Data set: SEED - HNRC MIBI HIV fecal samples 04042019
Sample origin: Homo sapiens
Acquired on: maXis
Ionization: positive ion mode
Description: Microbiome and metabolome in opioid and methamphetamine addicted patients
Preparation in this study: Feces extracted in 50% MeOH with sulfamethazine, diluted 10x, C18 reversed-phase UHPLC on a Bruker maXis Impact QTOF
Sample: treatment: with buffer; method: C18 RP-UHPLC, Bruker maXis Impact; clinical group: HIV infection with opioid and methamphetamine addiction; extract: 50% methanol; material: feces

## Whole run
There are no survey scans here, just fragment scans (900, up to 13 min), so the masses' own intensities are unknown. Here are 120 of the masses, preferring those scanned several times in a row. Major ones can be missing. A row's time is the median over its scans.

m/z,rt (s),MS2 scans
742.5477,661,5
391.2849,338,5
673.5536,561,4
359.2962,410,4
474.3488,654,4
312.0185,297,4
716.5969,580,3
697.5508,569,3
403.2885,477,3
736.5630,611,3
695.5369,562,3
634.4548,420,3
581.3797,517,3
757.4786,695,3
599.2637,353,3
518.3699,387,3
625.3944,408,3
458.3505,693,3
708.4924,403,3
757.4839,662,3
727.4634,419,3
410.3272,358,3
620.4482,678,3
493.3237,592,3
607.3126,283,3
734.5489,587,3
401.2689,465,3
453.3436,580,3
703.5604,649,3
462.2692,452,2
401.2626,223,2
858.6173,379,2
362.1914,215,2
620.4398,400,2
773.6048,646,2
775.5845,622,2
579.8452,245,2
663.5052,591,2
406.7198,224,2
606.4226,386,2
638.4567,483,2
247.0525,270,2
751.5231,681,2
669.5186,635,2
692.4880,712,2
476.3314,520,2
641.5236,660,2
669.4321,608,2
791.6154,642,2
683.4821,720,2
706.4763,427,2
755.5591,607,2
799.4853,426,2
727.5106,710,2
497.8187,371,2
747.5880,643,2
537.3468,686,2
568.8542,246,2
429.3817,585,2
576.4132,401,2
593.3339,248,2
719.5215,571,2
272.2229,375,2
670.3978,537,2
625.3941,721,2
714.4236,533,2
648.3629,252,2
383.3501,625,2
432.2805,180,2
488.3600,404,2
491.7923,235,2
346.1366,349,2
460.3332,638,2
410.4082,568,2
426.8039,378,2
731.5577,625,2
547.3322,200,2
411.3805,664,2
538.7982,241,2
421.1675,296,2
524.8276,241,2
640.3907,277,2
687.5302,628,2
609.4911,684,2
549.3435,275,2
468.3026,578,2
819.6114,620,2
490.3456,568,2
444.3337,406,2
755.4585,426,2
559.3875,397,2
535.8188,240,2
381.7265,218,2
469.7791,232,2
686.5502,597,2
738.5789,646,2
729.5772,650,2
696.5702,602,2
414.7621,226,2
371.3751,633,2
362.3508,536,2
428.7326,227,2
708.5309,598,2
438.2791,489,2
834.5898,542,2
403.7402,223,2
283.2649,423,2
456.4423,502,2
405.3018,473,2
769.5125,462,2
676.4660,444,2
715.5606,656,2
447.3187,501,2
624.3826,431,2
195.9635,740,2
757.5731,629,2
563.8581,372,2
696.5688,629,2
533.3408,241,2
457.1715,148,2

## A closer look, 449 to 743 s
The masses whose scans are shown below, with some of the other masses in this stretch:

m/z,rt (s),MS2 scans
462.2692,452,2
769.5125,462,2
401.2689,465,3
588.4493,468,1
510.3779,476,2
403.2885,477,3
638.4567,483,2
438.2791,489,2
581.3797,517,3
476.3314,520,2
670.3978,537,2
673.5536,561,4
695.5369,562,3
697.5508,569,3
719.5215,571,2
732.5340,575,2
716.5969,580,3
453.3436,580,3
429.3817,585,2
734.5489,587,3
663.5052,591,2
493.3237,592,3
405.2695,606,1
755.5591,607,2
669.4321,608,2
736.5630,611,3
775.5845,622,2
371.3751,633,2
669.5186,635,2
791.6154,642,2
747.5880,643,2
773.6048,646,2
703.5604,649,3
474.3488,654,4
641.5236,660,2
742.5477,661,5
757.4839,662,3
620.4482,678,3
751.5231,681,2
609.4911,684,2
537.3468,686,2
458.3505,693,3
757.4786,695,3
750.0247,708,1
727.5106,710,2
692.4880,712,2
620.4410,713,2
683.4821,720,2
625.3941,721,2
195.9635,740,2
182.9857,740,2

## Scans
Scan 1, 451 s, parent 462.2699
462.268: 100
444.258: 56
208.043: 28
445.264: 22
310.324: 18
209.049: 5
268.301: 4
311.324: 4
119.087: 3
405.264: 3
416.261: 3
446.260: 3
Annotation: Low-mass fragments fit 119.087 C9H11+. Candidate ion formulas, none certain: C26H40NO4S+, score 0.20. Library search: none.

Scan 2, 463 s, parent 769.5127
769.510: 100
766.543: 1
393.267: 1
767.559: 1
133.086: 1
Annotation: Ion formula probably C40H74NaO12+. This ion alone may not settle the call.

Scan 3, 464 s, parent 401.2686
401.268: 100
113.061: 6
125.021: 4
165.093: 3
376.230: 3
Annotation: Ion formula probably C25H37O4+.

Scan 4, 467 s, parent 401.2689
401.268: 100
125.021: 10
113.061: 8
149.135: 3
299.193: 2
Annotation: C23H38NaO4+; most likely C23H38O4 as [M+Na]+. No structure assigned. A better scan would help confirm this.
Ranked candidates for C23H38O4 [M+Na]+:
Persenone A, CCCCCC=CCC=CCCCCCC=CC(=O)CC(O)COC(C)=O (0.10)
not listed (0.90)

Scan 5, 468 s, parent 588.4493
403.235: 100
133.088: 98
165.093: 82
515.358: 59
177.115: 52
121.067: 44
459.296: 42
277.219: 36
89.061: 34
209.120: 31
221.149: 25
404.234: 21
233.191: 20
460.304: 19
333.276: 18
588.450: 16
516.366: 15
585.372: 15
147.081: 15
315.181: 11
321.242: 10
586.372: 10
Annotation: Peaks explained: 515.358 C28H51O8+, 459.296 C24H43O8+, 403.235 C20H35O8+, 315.181 C16H27O6+, 233.191 C16H25O+, 147.081 C10H11O+. Ion formula C32H62NO8+; adduct and structure open. Class: Benzene and substituted derivatives.

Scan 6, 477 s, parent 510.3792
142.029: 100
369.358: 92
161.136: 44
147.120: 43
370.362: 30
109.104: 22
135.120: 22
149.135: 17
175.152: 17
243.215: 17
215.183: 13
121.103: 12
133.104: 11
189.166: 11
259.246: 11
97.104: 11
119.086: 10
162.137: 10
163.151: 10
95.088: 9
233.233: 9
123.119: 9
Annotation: Low-mass fragments fit 119.086 C9H11+. Formula: undetermined. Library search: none.

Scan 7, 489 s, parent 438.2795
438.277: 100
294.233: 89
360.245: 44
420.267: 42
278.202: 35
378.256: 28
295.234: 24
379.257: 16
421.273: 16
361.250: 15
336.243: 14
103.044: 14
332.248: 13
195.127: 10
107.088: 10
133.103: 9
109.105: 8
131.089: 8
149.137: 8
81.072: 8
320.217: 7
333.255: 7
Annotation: Formula: undetermined. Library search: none.

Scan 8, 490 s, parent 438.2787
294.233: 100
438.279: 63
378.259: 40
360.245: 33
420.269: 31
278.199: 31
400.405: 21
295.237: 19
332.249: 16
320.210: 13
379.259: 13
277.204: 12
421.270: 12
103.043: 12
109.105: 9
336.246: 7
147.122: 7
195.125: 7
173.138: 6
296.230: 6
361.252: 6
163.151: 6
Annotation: Mass differences fit H2O to 420.269, C2H4O2 to 378.259. Candidate ion formulas, none certain: C23H40N3O3S+, score 0.25. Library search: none.

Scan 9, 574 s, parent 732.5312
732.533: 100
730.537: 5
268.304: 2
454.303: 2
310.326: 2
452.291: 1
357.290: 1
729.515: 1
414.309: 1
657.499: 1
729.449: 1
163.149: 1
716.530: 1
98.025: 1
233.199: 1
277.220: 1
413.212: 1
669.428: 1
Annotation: Mass differences fit C2H5NO2 to 657.499. Low-mass fragments fit 163.149 C12H19+. Formula: undetermined. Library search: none.

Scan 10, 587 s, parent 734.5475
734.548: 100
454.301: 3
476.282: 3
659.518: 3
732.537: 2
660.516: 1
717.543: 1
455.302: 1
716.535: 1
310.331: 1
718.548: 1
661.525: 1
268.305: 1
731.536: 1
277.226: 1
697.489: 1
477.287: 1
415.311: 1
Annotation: Mass differences fit C2H5NO2 to 659.518. Candidate ion formulas, none certain: C45H72N3O5+, score 0.57. The first would be C45H71N3O5 as [M+H]+. Under C45H72N3O5+: fragment formulas: 716.535 C45H70N3O4+, 660.516 C42H66N3O3+, 659.518 C43H67N2O3+, 476.282 C30H38NO4+. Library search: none.

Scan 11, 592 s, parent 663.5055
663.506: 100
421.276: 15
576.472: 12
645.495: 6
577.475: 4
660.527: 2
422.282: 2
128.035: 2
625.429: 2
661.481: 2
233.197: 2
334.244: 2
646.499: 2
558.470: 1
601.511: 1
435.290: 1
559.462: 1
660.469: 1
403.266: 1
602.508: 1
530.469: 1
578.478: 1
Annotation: Mass differences fit H2O to 645.495. Low-mass fragments fit 128.035 C5H6NO3+. Formula: undetermined. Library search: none.

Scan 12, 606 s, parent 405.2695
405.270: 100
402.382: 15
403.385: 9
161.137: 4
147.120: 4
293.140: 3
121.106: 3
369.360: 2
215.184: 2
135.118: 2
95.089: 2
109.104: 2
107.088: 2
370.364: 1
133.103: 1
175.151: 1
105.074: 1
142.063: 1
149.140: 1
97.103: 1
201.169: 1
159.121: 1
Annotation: Low-mass fragments fit 149.140 C5H17N4O+, 135.118 C10H15+. Formula: undetermined. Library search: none.

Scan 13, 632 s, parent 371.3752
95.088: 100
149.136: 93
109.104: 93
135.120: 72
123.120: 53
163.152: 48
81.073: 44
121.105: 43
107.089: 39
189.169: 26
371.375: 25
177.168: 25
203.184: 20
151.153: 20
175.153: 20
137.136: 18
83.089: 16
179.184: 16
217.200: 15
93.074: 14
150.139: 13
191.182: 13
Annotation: Formula: undetermined. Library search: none.

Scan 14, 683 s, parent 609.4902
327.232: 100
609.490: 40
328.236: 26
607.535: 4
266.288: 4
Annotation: Ion formula probably C38H66NaO4+.
Ranked candidates for C38H66O4 [M+Na]+:
CCCCCC=CCC=CCC=CCC=CCCCC(=O)OC(CCCCCCCCC)CCCCCCCC(=O)O (0.07)
CCCCCC=CCC=CCC=CCC=CCCCC(=O)OC(CCCCCCC)CCCCCCCCCC(=O)O (0.05)
12-hydroxy stearic acid-C20:4, CCCCCC=CCC=CCC=CCC=CCCCC(=O)OC(CCCCCC)CCCCCCCCCCC(=O)O (0.05)
CCCCCC=CCC=CCC=CCC=CCCCC(=O)OC(CCCCCCCCCCC)CCCCCC(=O)O (0.04)
CCCCCC=CCC=CCC=CCC=CCCCC(=O)OC(CCCCCCCC)CCCCCCCCC(=O)O (0.04)
not listed (0.75)

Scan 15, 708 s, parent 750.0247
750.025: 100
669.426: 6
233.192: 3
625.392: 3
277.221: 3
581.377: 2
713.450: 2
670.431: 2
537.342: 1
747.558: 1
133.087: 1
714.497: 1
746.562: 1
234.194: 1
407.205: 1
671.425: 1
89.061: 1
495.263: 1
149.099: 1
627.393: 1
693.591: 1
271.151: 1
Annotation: Low-mass fragments fit 133.087 C6H13O3+. Formula: undetermined. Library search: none.

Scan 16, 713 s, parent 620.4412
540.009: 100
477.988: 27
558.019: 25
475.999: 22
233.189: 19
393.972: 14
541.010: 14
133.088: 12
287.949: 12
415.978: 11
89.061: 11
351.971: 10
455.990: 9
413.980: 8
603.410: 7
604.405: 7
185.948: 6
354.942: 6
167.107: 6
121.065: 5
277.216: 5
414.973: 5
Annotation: Ion formula probably C32H62NO10+. A better scan would help confirm this. Much of the strong signal is not assigned to this ion.

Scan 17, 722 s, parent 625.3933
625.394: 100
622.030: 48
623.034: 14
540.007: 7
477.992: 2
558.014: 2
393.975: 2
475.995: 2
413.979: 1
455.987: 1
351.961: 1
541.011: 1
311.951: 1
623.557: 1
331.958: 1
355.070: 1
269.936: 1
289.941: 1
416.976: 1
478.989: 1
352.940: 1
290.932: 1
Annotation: Ion formula probably C32H58NaO10+. This ion alone may not settle the call.

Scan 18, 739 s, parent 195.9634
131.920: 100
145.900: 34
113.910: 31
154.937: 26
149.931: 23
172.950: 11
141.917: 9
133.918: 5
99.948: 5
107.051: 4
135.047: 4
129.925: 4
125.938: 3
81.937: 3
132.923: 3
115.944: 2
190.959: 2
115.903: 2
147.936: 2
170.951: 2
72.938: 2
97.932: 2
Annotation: Reads as inorganic or metal-containing ion.

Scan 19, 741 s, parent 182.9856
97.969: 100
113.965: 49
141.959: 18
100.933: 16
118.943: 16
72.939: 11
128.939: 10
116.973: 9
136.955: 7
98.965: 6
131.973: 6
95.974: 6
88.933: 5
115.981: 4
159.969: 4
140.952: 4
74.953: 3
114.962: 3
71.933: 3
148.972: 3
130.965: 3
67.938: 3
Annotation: Reads as inorganic or metal-containing ion.

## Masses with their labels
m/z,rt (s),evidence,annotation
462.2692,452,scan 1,not assigned
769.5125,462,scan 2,tentatively C40H74NaO12+
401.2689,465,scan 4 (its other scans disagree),probably C23H38O4 [M+Na]+
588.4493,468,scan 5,C32H62NO8+
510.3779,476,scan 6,not assigned
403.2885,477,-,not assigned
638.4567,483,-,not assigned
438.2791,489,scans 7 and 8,not assigned
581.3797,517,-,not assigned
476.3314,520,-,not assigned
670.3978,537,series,"likely an ethoxylated polymer, one of a series with steps of C2H4O"
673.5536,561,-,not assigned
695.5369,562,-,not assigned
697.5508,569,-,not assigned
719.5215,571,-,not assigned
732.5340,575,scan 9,not assigned
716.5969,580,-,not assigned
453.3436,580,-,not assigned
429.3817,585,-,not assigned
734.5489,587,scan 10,not assigned
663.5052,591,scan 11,not assigned
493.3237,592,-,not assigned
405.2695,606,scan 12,not assigned
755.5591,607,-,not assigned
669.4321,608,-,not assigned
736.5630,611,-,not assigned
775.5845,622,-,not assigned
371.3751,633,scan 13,not assigned
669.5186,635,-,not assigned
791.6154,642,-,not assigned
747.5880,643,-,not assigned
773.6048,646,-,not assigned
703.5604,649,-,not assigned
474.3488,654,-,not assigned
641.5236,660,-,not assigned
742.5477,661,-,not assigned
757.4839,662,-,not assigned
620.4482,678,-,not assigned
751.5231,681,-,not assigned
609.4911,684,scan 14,tentatively C38H66NaO4+
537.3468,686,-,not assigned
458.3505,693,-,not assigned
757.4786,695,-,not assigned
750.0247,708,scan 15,not assigned
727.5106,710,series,"likely an ethoxylated polymer, one of a series with steps of C2H4O"
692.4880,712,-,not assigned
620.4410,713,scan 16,tentatively C32H62NO10+ (the spectrum may be mixed)
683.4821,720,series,"likely an ethoxylated polymer, one of a series with steps of C2H4O"
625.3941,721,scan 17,tentatively C32H58NaO10+
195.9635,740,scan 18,probably an inorganic or metal-containing ion
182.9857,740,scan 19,probably an inorganic or metal-containing ion